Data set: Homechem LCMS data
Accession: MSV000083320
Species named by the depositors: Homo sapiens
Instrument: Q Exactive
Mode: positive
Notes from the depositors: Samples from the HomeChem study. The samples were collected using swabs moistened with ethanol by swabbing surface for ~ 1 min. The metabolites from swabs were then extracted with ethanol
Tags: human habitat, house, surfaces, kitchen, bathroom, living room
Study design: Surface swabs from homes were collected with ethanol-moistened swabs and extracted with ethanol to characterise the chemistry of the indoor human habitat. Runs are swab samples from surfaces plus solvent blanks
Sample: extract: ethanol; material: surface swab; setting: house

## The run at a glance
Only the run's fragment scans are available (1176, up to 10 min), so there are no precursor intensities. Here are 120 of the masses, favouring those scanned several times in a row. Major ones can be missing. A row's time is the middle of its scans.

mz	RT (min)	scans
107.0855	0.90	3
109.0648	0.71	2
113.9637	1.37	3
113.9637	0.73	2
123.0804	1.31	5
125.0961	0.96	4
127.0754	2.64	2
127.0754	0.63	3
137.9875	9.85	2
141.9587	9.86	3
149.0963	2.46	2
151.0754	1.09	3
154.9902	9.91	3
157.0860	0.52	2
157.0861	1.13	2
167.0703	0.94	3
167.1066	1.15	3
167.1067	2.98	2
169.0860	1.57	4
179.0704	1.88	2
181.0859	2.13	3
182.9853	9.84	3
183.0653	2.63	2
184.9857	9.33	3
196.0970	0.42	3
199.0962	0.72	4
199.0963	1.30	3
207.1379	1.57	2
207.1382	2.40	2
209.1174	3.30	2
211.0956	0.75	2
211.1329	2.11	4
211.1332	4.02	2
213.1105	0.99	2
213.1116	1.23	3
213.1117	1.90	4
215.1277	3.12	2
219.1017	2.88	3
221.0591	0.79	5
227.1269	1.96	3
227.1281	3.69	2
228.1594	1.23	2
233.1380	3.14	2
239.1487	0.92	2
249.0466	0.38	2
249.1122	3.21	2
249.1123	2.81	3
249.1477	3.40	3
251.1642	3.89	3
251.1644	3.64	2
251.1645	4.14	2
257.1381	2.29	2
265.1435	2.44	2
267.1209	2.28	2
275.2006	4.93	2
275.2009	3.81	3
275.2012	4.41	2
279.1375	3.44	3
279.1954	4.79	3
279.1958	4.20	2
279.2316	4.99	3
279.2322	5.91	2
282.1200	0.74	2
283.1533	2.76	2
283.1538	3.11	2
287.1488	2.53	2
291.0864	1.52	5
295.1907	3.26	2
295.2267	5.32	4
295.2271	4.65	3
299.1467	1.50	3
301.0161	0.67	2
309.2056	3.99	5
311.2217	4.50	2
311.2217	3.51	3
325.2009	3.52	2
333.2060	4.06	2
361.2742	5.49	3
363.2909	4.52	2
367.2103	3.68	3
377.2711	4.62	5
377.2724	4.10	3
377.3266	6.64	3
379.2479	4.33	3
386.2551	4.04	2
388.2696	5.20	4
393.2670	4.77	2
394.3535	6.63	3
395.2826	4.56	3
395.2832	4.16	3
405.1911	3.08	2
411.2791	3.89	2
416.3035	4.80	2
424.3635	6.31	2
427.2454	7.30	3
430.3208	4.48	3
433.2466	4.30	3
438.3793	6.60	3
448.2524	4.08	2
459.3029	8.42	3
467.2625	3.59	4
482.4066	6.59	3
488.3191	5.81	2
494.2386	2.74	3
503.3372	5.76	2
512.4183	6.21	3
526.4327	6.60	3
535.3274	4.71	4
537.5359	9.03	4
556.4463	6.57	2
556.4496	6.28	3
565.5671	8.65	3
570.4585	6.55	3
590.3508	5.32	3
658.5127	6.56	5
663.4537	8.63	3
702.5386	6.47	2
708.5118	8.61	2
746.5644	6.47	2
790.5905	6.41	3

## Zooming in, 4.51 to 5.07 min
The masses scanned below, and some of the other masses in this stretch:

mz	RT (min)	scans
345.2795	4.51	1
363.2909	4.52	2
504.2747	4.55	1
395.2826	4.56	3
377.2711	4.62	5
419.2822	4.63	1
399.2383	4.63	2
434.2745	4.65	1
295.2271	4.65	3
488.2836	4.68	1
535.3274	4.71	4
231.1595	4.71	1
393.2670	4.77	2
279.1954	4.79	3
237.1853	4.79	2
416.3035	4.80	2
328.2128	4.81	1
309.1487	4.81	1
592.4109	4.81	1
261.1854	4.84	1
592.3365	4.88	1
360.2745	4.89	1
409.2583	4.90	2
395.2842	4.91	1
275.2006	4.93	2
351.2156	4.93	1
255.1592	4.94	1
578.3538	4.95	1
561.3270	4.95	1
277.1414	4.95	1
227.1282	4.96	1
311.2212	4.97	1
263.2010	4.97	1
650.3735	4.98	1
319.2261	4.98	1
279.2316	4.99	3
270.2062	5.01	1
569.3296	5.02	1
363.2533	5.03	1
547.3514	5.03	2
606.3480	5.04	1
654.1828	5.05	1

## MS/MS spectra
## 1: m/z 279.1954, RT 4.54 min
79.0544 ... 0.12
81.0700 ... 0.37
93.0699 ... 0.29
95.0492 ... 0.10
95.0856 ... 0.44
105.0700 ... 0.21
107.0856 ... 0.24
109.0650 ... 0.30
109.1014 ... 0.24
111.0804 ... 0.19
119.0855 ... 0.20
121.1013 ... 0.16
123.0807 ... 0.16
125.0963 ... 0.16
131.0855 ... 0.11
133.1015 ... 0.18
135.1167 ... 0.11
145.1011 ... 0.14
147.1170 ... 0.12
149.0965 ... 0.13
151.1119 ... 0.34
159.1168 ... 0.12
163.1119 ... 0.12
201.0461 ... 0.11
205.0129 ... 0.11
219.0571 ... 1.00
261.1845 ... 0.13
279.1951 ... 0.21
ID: Composition C17H27O3+; not identified further. Estimated probability 1.00.
Peak assignments: 279.1951 C17H27O3+ precursor; 261.1845 C17H25O2+ (H2O lost); 163.1119 C11H15O+ (C6H12O2 lost); 159.1168 C12H15+ (C5H12O3 lost); 151.1119 C10H15O+ (C7H12O2 lost); 149.0965 C10H13O+ (C7H14O2 lost); 147.1170 C11H15+ (C6H12O3 lost); 145.1011 C11H13+ (C6H14O3 lost); 135.1167 C10H15+ (C7H12O3 lost); 133.1015 C10H13+ (C7H14O3 lost); 131.0855 C10H11+ (C7H16O3 lost); 125.0963 C8H13O+ (C9H14O2 lost); 121.1013 C9H13+ (C8H14O3 lost); 119.0855 C9H11+ (C8H16O3 lost); 111.0804 C7H11O+ (C10H16O2 lost); 109.1014 C8H13+ (C9H14O3 lost); 109.0650 C7H9O+ (C10H18O2 lost); 107.0856 C8H11+ (C9H16O3 lost); 105.0700 C8H9+ (C9H18O3 lost); 95.0856 C7H11+ (C10H16O3 lost); 95.0492 C6H7O+ (C11H20O2 lost); 93.0699 C7H9+ (C10H18O3 lost); 81.0700 C6H9+ (C11H18O3 lost); 79.0544 C6H7+

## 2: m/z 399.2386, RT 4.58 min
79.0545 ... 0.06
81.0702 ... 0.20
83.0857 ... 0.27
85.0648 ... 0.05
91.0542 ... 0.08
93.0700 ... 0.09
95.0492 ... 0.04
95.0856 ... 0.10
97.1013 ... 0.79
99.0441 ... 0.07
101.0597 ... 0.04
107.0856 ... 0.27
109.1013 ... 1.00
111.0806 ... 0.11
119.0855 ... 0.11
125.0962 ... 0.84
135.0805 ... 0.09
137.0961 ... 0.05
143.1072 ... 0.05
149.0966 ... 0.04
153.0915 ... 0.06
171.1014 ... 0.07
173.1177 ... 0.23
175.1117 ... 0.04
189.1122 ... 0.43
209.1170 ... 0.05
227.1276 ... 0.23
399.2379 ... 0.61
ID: Likely formula C21H34O7 ([M+H]+, ion C21H35O7+). Estimated probability 0.74.
Peak assignments: 399.2379 C21H35O7+ precursor; 227.1276 C12H19O4+ (C9H16O3 lost); 209.1170 C12H17O3+ (C9H18O4 lost); 189.1122 C9H17O4+; 175.1117 C12H15O+; 173.1177 C9H17O3+; 171.1014 C9H15O3+; 153.0915 C9H13O2+; 149.0966 C10H13O+; 143.1072 C8H15O2+; 137.0961 C9H13O+; 135.0805 C9H11O+; 125.0962 C8H13O+; 119.0855 C9H11+; 111.0806 C7H11O+; 109.1013 C8H13+; 107.0856 C8H11+; 101.0597 C5H9O2+; 99.0441 C5H7O2+; 97.1013 C7H13+; 95.0856 C7H11+; 95.0492 C6H7O+; 93.0700 C7H9+; 91.0542 C7H7+; 85.0648 C5H9O+; 83.0857 C6H11+; 81.0702 C6H9+; 79.0545 C6H7+

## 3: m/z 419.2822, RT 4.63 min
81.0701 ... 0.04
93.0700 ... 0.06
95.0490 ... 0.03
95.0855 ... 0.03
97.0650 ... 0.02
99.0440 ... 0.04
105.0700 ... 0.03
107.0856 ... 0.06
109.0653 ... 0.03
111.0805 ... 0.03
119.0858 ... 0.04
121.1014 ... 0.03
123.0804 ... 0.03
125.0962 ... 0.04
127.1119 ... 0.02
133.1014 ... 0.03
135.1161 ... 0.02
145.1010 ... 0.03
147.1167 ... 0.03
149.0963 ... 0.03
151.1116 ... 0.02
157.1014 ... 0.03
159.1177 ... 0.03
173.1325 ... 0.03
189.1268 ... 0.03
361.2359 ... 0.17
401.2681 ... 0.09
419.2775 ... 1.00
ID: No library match. No confident formula. By mass alone: 173.1325 C13H17+, 157.1014 C12H13+, 151.1116 C10H15O+, 149.0963 C10H13O+, 147.1167 C11H15+, 145.1010 C11H13+, 133.1014 C10H13+, 127.1119 C8H15O+, 125.0962 C8H13O+, 121.1014 C9H13+, 119.0858 C9H11+, 111.0805 C7H11O+, 109.0653 C7H9O+, 107.0856 C8H11+, 105.0700 C8H9+, 99.0440 C5H7O2+, 97.0650 C6H9O+, 95.0855 C7H11+, 95.0490 C6H7O+, 93.0700 C7H9+, 81.0701 C6H9+.

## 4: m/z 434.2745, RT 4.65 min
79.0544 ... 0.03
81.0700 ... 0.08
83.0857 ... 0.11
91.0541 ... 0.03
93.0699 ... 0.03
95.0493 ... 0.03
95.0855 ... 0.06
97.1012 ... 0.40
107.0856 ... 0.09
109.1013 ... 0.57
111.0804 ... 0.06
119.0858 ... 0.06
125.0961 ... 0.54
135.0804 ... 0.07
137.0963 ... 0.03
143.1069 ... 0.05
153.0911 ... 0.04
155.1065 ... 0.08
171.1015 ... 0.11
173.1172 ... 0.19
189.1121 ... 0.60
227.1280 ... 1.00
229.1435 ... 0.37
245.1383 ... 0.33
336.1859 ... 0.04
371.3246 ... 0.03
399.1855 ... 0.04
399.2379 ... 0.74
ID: Likely formula C21H36O8 ([M+NH4]+, ion C21H40NO8+). Estimated probability 0.98.
Peak assignments: 399.2379 C21H35O7+ (H2O + NH3 lost); 245.1383 C12H21O5+ (C9H19NO3 lost); 229.1435 C12H21O4+; 227.1280 C12H19O4+; 189.1121 C9H17O4+; 173.1172 C9H17O3+; 171.1015 C9H15O3+; 155.1065 C9H15O2+; 153.0911 C9H13O2+; 143.1069 C8H15O2+; 135.0804 C9H11O+; 125.0961 C8H13O+; 119.0858 C9H11+; 111.0804 C7H11O+; 109.1013 C8H13+; 107.0856 C8H11+; 97.1012 C7H13+; 95.0855 C7H11+; 83.0857 C6H11+; 81.0700 C6H9+

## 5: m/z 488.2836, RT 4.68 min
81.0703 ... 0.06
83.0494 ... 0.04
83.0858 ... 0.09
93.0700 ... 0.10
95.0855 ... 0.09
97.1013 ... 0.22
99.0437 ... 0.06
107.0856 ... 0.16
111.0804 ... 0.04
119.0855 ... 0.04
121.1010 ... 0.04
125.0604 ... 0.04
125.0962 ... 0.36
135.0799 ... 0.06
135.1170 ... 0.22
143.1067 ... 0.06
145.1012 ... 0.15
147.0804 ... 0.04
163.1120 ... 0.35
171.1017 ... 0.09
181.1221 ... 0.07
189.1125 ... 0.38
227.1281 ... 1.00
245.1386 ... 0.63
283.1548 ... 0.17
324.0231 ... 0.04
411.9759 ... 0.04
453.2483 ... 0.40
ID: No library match. Candidate ion formulas, none certain: C24H42NO9+, score 0.21. By mass alone: 171.1017 C9H15O3+, 163.1120 C11H15O+, 145.1012 C11H13+, 143.1067 C8H15O2+, 135.1170 C10H15+, 125.0962 C8H13O+, 107.0856 C8H11+, 97.1013 C7H13+, 95.0855 C7H11+, 93.0700 C7H9+, 83.0858 C6H11+, 81.0703 C6H9+.

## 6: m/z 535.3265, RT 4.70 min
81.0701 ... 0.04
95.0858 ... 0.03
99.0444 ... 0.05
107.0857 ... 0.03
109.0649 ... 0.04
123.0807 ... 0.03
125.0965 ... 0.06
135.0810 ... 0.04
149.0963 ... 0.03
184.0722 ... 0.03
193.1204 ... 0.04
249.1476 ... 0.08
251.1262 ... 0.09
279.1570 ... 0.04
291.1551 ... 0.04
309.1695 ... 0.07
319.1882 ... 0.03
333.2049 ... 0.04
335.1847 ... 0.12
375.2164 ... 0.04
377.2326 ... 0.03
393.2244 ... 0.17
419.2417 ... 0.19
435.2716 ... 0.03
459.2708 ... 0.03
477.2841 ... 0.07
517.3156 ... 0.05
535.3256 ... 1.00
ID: Best ion formula, uncertain: C30H47O8+. This scan alone may not settle the call. Estimated probability 0.82.
Peak assignments: 535.3256 C30H47O8+ precursor; 517.3156 C30H45O7+ (H2O lost); 477.2841 C27H41O7+ (C3H6O lost); 419.2417 C24H35O6+ (C6H12O2 lost); 377.2326 C22H33O5+ (C8H14O3 lost); 375.2164 C22H31O5+ (C8H16O3 lost); 335.1847 C19H27O5+; 333.2049 C20H29O4+; 309.1695 C17H25O5+; 249.1476 C15H21O3+; 149.0963 C10H13O+; 135.0810 C9H11O+; 125.0965 C8H13O+; 109.0649 C7H9O+; 107.0857 C8H11+; 99.0444 C5H7O2+; 95.0858 C7H11+; 81.0701 C6H9+
Structure candidates for C30H46O8 [M+H]+, most likely first: Cucurbitacin H, CC1(C)C(=O)C(O)CC2C1=CCC1C2(C)C(=O)CC2(C)C(C(C)(O)C(=O)CC(O)C(C)(C)O)C(O)CC12C 0.10; CC(C)(O)C(O)CC(=O)C(C)(O)C1C(O)CC2(C)C3CC=C4C(CC(=O)C(O)C4(C)C)C3(C)C(=O)CC12C 0.08; other 0.82

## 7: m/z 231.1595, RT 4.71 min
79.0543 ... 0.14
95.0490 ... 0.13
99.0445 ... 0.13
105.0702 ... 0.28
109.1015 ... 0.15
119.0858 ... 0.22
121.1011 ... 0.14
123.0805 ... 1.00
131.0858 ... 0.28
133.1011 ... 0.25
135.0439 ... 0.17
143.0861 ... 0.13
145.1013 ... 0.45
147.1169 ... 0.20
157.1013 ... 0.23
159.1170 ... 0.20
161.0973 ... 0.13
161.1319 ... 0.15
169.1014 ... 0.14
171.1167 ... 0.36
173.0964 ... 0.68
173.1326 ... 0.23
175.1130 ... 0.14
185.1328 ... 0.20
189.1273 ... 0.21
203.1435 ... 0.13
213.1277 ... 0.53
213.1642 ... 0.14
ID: Likely formula C12H22O4 ([M+H]+, ion C12H23O4+). This scan alone may not settle the call. Estimated probability 0.87.
Peak assignments: 159.1170 C12H15+; 147.1169 C11H15+; 145.1013 C11H13+; 143.0861 C11H11+; 133.1011 C10H13+; 131.0858 C10H11+; 121.1011 C9H13+; 119.0858 C9H11+; 109.1015 C8H13+ (C4H10O4 lost); 105.0702 C8H9+; 99.0445 C5H7O2+ (C7H16O2 lost); 95.0490 C6H7O+; 79.0543 C6H7+

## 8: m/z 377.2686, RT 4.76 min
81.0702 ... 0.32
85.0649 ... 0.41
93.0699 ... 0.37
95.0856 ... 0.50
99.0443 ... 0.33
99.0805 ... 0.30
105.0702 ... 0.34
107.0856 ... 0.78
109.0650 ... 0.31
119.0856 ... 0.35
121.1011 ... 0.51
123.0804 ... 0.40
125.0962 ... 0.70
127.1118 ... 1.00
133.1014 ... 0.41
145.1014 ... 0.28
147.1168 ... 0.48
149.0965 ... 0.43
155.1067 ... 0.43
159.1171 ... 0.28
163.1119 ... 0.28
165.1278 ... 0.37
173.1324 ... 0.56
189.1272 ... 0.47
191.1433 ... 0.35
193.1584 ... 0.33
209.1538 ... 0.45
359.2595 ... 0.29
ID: Best ion formula, uncertain: C23H37O4+. This scan alone may not settle the call. Estimated probability 0.78.
Peak assignments: 359.2595 C23H35O3+ (H2O lost); 209.1538 C13H21O2+ (C10H16O2 lost); 193.1584 C13H21O+ (C10H16O3 lost); 191.1433 C13H19O+ (C10H18O3 lost); 189.1272 C13H17O+ (C10H20O3 lost); 173.1324 C13H17+; 165.1278 C11H17O+; 163.1119 C11H15O+; 159.1171 C12H15+; 155.1067 C9H15O2+; 149.0965 C10H13O+; 147.1168 C11H15+; 145.1014 C11H13+; 133.1014 C10H13+; 127.1118 C8H15O+; 125.0962 C8H13O+; 121.1011 C9H13+; 119.0856 C9H11+; 109.0650 C7H9O+; 107.0856 C8H11+; 105.0702 C8H9+; 99.0805 C6H11O+; 99.0443 C5H7O2+; 95.0856 C7H11+; 93.0699 C7H9+; 85.0649 C5H9O+; 81.0702 C6H9+

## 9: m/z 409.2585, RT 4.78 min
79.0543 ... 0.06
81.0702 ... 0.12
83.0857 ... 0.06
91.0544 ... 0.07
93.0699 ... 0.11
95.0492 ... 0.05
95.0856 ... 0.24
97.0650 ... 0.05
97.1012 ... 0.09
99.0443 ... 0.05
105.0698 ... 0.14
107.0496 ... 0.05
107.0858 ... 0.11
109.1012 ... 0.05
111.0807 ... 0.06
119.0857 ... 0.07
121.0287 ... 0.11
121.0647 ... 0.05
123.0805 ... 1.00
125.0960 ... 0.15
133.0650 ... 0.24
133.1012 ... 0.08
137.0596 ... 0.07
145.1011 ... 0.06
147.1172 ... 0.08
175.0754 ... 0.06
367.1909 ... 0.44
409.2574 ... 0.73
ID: Likely formula C23H36O6 ([M+H]+, ion C23H37O6+). Estimated probability 0.80.
Peak assignments: 409.2574 C23H37O6+ precursor; 175.0754 C11H11O2+; 147.1172 C11H15+; 145.1011 C11H13+; 137.0596 C8H9O2+; 133.1012 C10H13+; 133.0650 C9H9O+; 125.0960 C8H13O+; 121.0647 C8H9O+; 121.0287 C7H5O2+; 119.0857 C9H11+; 111.0807 C7H11O+; 109.1012 C8H13+; 107.0858 C8H11+; 107.0496 C7H7O+; 105.0698 C8H9+; 99.0443 C5H7O2+; 97.1012 C7H13+; 97.0650 C6H9O+; 95.0856 C7H11+; 95.0492 C6H7O+; 93.0699 C7H9+; 91.0544 C7H7+; 83.0857 C6H11+; 81.0702 C6H9+; 79.0543 C6H7+

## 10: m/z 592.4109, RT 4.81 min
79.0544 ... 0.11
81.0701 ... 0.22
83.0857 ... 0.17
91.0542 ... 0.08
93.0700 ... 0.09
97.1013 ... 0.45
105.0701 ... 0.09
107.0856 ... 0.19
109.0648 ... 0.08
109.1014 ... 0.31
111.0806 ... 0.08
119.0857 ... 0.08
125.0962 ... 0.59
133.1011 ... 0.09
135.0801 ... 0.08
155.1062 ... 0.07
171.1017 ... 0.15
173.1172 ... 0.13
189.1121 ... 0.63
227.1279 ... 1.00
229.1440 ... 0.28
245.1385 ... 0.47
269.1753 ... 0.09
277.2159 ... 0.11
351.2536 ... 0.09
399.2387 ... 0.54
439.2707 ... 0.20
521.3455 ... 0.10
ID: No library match. No confident formula. By mass alone: 173.1172 C9H17O3+, 171.1017 C9H15O3+, 133.1011 C10H13+, 125.0962 C8H13O+, 119.0857 C9H11+, 111.0806 C7H11O+, 109.1014 C8H13+, 109.0648 C7H9O+, 107.0856 C8H11+, 105.0701 C8H9+, 97.1013 C7H13+, 93.0700 C7H9+, 91.0542 C7H7+, 83.0857 C6H11+, 81.0701 C6H9+, 79.0544 C6H7+.

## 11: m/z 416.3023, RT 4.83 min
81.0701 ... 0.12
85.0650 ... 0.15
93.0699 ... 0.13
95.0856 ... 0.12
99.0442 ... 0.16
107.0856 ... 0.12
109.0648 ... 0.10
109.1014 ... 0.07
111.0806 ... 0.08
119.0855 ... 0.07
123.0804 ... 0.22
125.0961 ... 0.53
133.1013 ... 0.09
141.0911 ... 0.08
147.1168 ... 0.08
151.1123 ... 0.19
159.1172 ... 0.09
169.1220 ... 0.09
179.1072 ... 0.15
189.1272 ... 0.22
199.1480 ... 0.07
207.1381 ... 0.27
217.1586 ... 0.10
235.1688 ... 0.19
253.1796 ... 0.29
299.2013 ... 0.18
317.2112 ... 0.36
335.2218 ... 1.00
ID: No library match. Candidate ion formulas, none certain: C22H42NO6+, score 0.10. By mass alone: 159.1172 C12H15+, 151.1123 C10H15O+, 147.1168 C11H15+, 141.0911 C8H13O2+, 133.1013 C10H13+, 125.0961 C8H13O+, 119.0855 C9H11+, 111.0806 C7H11O+, 109.1014 C8H13+, 109.0648 C7H9O+, 107.0856 C8H11+, 99.0442 C5H7O2+, 95.0856 C7H11+, 93.0699 C7H9+, 85.0650 C5H9O+, 81.0701 C6H9+.

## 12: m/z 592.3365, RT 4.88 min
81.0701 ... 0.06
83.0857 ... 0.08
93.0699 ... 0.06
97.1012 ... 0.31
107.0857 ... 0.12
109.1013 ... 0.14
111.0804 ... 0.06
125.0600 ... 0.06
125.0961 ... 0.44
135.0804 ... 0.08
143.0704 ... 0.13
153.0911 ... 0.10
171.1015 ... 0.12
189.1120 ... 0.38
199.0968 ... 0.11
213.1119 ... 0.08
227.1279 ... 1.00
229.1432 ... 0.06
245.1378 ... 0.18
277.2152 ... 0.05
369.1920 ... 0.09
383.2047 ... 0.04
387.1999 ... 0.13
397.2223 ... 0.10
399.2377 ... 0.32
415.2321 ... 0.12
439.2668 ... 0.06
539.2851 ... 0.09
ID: Best ion formula, uncertain: C28H50NO12+.
Peak assignments: 539.2851 C28H43O10+ (2 H2O + NH3 lost); 415.2321 C21H35O8+ (C7H15NO4 lost); 399.2377 C21H35O7+ (C7H15NO5 lost); 397.2223 C21H33O7+ (C7H17NO5 lost); 387.1999 C19H31O8+; 369.1920 C19H29O7+; 277.2152 C18H29O2+; 245.1378 C12H21O5+; 229.1432 C12H21O4+; 227.1279 C12H19O4+; 213.1119 C11H17O4+; 199.0968 C10H15O4+; 189.1120 C9H17O4+; 171.1015 C9H15O3+; 153.0911 C9H13O2+; 143.0704 C7H11O3+; 135.0804 C9H11O+; 125.0961 C8H13O+; 125.0600 C7H9O2+; 111.0804 C7H11O+; 109.1013 C8H13+; 107.0857 C8H11+; 97.1012 C7H13+; 93.0699 C7H9+; 83.0857 C6H11+; 81.0701 C6H9+

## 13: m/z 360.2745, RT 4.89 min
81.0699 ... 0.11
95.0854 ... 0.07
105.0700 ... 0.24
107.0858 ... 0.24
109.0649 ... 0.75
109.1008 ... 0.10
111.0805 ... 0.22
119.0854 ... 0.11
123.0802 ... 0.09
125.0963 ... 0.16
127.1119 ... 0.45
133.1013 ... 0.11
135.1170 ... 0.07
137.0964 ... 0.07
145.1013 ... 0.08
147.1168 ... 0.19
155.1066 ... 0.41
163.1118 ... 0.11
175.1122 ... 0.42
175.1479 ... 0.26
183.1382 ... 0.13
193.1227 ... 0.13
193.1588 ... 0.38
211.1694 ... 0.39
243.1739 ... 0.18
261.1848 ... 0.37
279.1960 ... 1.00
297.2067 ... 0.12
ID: Best ion formula, uncertain: C19H38NO5+. This ion alone may not settle the call. Estimated probability 0.60.
Peak assignments: 297.2067 C17H29O4+; 279.1960 C17H27O3+; 261.1848 C17H25O2+; 243.1739 C17H23O+; 211.1694 C13H23O2+ (C6H15NO3 lost); 193.1588 C13H21O+; 193.1227 C12H17O2+; 183.1382 C11H19O2+ (C8H19NO3 lost); 175.1479 C13H19+; 175.1122 C12H15O+; 163.1118 C11H15O+; 155.1066 C9H15O2+; 147.1168 C11H15+; 145.1013 C11H13+; 137.0964 C9H13O+; 135.1170 C10H15+; 133.1013 C10H13+; 127.1119 C8H15O+; 125.0963 C8H13O+; 119.0854 C9H11+; 111.0805 C7H11O+; 109.1008 C8H13+; 109.0649 C7H9O+; 107.0858 C8H11+; 105.0700 C8H9+; 95.0854 C7H11+; 81.0699 C6H9+

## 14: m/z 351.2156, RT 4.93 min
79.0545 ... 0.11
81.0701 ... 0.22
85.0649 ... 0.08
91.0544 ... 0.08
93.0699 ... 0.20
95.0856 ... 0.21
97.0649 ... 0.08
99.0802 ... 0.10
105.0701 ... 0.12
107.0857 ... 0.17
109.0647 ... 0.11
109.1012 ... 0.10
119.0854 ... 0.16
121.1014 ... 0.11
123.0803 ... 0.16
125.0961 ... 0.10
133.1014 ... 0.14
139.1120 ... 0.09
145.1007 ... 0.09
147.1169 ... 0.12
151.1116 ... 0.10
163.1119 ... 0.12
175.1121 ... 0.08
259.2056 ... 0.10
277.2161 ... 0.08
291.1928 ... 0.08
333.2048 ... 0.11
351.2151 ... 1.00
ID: Best ion formula, uncertain: C18H32NaO5+. Estimated probability 0.58.
Peak assignments: 351.2151 C18H32NaO5+ precursor; 333.2048 C18H30NaO4+ (H2O lost); 291.1928 C16H28NaO3+ (C2H4O2 lost); 277.2161 C18H29O2+; 259.2056 C18H27O+; 175.1121 C12H15O+; 163.1119 C11H15O+; 151.1116 C10H15O+; 147.1169 C11H15+; 145.1007 C11H13+; 139.1120 C9H15O+; 133.1014 C10H13+; 125.0961 C8H13O+; 121.1014 C9H13+; 119.0854 C9H11+; 109.1012 C8H13+; 109.0647 C7H9O+; 107.0857 C8H11+; 105.0701 C8H9+; 99.0802 C6H11O+; 97.0649 C6H9O+; 95.0856 C7H11+; 93.0699 C7H9+; 91.0544 C7H7+; 85.0649 C5H9O+; 81.0701 C6H9+; 79.0545 C6H7+

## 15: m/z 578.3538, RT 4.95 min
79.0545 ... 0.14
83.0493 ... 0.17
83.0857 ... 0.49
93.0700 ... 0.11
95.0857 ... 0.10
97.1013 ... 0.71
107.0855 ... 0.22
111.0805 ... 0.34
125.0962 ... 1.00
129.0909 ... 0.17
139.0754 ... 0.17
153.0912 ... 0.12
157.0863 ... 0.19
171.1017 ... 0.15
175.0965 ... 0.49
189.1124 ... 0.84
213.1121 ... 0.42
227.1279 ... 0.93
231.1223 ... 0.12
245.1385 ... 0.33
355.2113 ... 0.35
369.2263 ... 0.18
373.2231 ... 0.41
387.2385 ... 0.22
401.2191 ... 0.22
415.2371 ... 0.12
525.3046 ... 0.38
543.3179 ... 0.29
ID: Best ion formula, uncertain: C28H52NO11+.
Peak assignments: 543.3179 C28H47O10+ (H2O + NH3 lost); 525.3046 C28H45O9+ (2 H2O + NH3 lost); 401.2191 C20H33O8+ (C8H19NO3 lost); 387.2385 C20H35O7+ (C8H17NO4 lost); 373.2231 C19H33O7+; 369.2263 C20H33O6+; 355.2113 C19H31O6+; 245.1385 C12H21O5+; 231.1223 C11H19O5+; 227.1279 C12H19O4+; 213.1121 C11H17O4+; 189.1124 C9H17O4+; 175.0965 C8H15O4+; 171.1017 C9H15O3+; 157.0863 C8H13O3+; 153.0912 C9H13O2+; 139.0754 C8H11O2+; 129.0909 C7H13O2+; 125.0962 C8H13O+; 111.0805 C7H11O+; 107.0855 C8H11+; 97.1013 C7H13+; 95.0857 C7H11+; 93.0700 C7H9+; 83.0857 C6H11+; 83.0493 C5H7O+; 79.0545 C6H7+

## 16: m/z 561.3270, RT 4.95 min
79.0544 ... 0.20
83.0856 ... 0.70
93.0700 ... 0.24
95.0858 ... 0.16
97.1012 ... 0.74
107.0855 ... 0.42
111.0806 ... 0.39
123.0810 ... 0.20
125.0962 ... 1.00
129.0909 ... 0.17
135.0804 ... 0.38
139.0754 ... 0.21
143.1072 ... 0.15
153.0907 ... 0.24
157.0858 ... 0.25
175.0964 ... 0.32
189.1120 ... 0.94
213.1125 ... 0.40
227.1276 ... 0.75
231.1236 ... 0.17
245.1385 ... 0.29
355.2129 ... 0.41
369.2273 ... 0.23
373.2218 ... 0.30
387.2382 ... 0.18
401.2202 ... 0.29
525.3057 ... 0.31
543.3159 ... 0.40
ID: Best ion formula, uncertain: C28H49O11+.
Peak assignments: 543.3159 C28H47O10+ (H2O lost); 525.3057 C28H45O9+ (2 H2O lost); 387.2382 C20H35O7+ (C8H14O4 lost); 373.2218 C19H33O7+ (C9H16O4 lost); 369.2273 C20H33O6+ (C8H16O5 lost); 355.2129 C19H31O6+; 245.1385 C12H21O5+; 231.1236 C11H19O5+; 227.1276 C12H19O4+; 213.1125 C11H17O4+; 189.1120 C9H17O4+; 175.0964 C8H15O4+; 157.0858 C8H13O3+; 153.0907 C9H13O2+; 143.1072 C8H15O2+; 139.0754 C8H11O2+; 135.0804 C9H11O+; 129.0909 C7H13O2+; 125.0962 C8H13O+; 111.0806 C7H11O+; 107.0855 C8H11+; 97.1012 C7H13+; 95.0858 C7H11+; 93.0700 C7H9+; 83.0856 C6H11+; 79.0544 C6H7+

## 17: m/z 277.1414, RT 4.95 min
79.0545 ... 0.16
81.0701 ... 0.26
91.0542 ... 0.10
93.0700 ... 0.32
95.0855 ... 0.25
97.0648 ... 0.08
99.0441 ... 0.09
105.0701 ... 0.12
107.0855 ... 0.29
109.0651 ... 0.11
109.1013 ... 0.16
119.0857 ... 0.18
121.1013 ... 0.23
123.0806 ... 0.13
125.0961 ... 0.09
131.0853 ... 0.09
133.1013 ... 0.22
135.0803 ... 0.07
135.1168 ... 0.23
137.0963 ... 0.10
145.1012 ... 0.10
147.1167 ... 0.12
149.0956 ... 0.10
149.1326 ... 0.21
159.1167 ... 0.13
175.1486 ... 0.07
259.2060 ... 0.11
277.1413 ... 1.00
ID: Likely formula C14H22O4 ([M+Na]+, ion C14H22NaO4+). Estimated probability 0.81.
Peak assignments: 277.1413 C14H22NaO4+ precursor; 175.1486 C13H19+ (CH3NaO4 lost); 159.1167 C12H15+; 149.1326 C11H17+ (C3H5NaO4 lost); 149.0956 C10H13O+ (C4H9NaO3 lost); 147.1167 C11H15+ (C3H7NaO4 lost); 145.1012 C11H13+; 137.0963 C9H13O+ (C5H9NaO3 lost); 135.1168 C10H15+ (C4H7NaO4 lost); 135.0803 C9H11O+ (C5H11NaO3 lost); 133.1013 C10H13+ (C4H9NaO4 lost); 131.0853 C10H11+; 125.0961 C8H13O+ (C6H9NaO3 lost); 121.1013 C9H13+ (C5H9NaO4 lost); 119.0857 C9H11+ (C5H11NaO4 lost); 109.1013 C8H13+ (C6H9NaO4 lost); 109.0651 C7H9O+ (C7H13NaO3 lost); 107.0855 C8H11+ (C6H11NaO4 lost); 105.0701 C8H9+ (C6H13NaO4 lost); 99.0441 C5H7O2+ (C9H15NaO2 lost); 97.0648 C6H9O+ (C8H13NaO3 lost); 95.0855 C7H11+ (C7H11NaO4 lost); 93.0700 C7H9+ (C7H13NaO4 lost); 91.0542 C7H7+ (C7H15NaO4 lost); 81.0701 C6H9+ (C8H13NaO4 lost); 79.0545 C6H7+ (C8H15NaO4 lost)

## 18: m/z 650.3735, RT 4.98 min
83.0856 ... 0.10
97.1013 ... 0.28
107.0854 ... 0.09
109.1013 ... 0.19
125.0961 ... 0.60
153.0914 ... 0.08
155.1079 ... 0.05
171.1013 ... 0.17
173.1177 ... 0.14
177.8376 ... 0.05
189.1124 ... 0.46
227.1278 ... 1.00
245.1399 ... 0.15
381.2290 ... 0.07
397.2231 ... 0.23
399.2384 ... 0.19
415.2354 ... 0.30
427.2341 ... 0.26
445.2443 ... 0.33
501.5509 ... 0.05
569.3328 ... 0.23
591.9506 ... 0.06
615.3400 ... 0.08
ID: Best ion formula, uncertain: C31H56NO13+.
Peak assignments: 615.3400 C31H51O12+ (H2O + NH3 lost); 569.3328 C30H49O10+; 445.2443 C22H37O9+; 427.2341 C22H35O8+; 399.2384 C21H35O7+; 397.2231 C21H33O7+; 381.2290 C21H33O6+; 227.1278 C12H19O4+; 189.1124 C9H17O4+; 173.1177 C9H17O3+; 171.1013 C9H15O3+; 153.0914 C9H13O2+; 125.0961 C8H13O+; 109.1013 C8H13+; 107.0854 C8H11+; 97.1013 C7H13+; 83.0856 C6H11+

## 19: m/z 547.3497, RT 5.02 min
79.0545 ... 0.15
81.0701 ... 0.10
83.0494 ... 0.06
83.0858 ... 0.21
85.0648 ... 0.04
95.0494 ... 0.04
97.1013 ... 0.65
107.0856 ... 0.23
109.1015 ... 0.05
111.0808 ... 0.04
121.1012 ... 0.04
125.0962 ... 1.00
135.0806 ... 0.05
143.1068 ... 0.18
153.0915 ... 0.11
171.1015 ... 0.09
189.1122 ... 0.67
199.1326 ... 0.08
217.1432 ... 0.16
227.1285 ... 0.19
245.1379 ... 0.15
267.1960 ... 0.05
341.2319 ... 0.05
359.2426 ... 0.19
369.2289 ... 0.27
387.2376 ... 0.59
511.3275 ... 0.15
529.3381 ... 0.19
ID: Likely formula C28H50O10 ([M+H]+, ion C28H51O10+). Estimated probability 0.84.
Peak assignments: 529.3381 C28H49O9+ (H2O lost); 511.3275 C28H47O8+ (2 H2O lost); 387.2376 C20H35O7+ (C8H16O3 lost); 369.2289 C20H33O6+ (C8H18O4 lost); 359.2426 C19H35O6+ (C9H16O4 lost); 341.2319 C19H33O5+; 267.1960 C16H27O3+; 245.1379 C12H21O5+; 227.1285 C12H19O4+; 217.1432 C11H21O4+; 199.1326 C11H19O3+; 189.1122 C9H17O4+; 171.1015 C9H15O3+; 153.0915 C9H13O2+; 143.1068 C8H15O2+; 135.0806 C9H11O+; 125.0962 C8H13O+; 121.1012 C9H13+; 111.0808 C7H11O+; 109.1015 C8H13+; 107.0856 C8H11+; 97.1013 C7H13+; 95.0494 C6H7O+; 85.0648 C5H9O+; 83.0858 C6H11+; 83.0494 C5H7O+; 81.0701 C6H9+; 79.0545 C6H7+

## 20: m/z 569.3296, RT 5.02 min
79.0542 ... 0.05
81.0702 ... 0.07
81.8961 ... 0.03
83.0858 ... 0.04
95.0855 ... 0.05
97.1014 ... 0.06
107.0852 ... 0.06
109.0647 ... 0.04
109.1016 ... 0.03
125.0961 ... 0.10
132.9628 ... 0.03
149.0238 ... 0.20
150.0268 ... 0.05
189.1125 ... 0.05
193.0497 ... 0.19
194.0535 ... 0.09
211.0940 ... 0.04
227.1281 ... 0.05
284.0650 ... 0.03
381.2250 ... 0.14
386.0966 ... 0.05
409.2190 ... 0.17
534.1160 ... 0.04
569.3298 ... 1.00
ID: Best ion formula, uncertain: C28H50NaO10+.
Peak assignments: 569.3298 C28H50NaO10+ precursor; 409.2190 C20H34NaO7+ (C8H16O3 lost); 381.2250 C19H34NaO6+ (C9H16O4 lost); 227.1281 C12H19O4+; 211.0940 C9H16NaO4+; 193.0497 C10H9O4+; 189.1125 C9H17O4+; 149.0238 C8H5O3+; 125.0961 C8H13O+; 109.1016 C8H13+; 109.0647 C7H9O+; 107.0852 C8H11+; 97.1014 C7H13+; 95.0855 C7H11+; 83.0858 C6H11+; 81.0702 C6H9+; 79.0542 C6H7+

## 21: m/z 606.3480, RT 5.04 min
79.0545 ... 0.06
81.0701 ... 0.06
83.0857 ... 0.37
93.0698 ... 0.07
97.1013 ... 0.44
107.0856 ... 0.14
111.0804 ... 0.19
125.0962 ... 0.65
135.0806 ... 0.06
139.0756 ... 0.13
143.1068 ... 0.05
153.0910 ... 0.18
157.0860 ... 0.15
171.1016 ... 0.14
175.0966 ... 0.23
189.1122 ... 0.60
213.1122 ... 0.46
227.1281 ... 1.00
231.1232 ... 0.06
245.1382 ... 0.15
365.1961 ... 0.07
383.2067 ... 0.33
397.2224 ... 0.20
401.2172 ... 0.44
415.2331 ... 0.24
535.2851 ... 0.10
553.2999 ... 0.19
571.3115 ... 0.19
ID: Best ion formula, uncertain: C29H52NO12+.
Peak assignments: 571.3115 C29H47O11+ (H2O + NH3 lost); 553.2999 C29H45O10+ (2 H2O + NH3 lost); 415.2331 C21H35O8+ (C8H17NO4 lost); 401.2172 C20H33O8+; 397.2224 C21H33O7+; 383.2067 C20H31O7+; 245.1382 C12H21O5+; 231.1232 C11H19O5+; 227.1281 C12H19O4+; 213.1122 C11H17O4+; 189.1122 C9H17O4+; 175.0966 C8H15O4+; 171.1016 C9H15O3+; 157.0860 C8H13O3+; 153.0910 C9H13O2+; 143.1068 C8H15O2+; 139.0756 C8H11O2+; 135.0806 C9H11O+; 125.0962 C8H13O+; 111.0804 C7H11O+; 107.0856 C8H11+; 97.1013 C7H13+; 93.0698 C7H9+; 83.0857 C6H11+; 81.0701 C6H9+; 79.0545 C6H7+

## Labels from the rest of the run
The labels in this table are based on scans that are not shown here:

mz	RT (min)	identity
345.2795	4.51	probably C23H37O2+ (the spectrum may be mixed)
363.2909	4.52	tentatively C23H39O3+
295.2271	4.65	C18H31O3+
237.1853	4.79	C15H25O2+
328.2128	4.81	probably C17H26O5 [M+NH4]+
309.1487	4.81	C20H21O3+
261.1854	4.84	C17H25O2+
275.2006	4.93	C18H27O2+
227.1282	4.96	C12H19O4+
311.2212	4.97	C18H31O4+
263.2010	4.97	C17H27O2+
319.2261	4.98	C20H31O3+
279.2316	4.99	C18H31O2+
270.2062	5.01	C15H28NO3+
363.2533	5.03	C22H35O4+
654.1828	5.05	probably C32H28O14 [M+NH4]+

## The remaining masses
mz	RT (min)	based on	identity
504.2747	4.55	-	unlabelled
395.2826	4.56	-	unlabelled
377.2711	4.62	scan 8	tentatively C23H37O4+
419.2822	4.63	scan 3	unlabelled
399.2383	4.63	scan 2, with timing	probably [M+H-H2O]+ of the molecule that gives 434.2745 (C21H36O8)
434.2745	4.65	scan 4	probably C21H36O8 [M+NH4]+
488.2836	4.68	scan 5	unlabelled
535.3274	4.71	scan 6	tentatively C30H47O8+
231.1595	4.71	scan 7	probably C12H22O4 [M+H]+
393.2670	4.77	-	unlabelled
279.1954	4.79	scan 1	C17H27O3+
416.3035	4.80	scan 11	unlabelled
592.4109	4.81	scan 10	unlabelled
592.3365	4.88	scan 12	tentatively C28H50NO12+
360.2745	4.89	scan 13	tentatively C19H38NO5+
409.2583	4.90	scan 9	probably C23H36O6 [M+H]+
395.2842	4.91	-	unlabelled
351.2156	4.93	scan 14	tentatively C18H32NaO5+
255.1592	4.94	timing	probably [M+H]+ of the molecule that gives 277.1414 (C14H22O4)
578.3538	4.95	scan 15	tentatively C28H52NO11+
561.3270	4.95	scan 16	tentatively C28H49O11+
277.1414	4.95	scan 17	probably C14H22O4 [M+Na]+
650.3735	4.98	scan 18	tentatively C31H56NO13+
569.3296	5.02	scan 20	tentatively C28H50NaO10+
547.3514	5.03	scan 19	probably C28H50O10 [M+H]+
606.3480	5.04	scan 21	tentatively C29H52NO12+

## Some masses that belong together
- At 4.65 min, 2 masses probably come from one molecule, C21H36O8: 434.2745 [M+NH4]+ and 399.2383 [M+H-H2O]+.
- At 4.95 min, 2 masses probably come from one molecule, C14H22O4: 277.1414 [M+Na]+ and 255.1592 [M+H]+.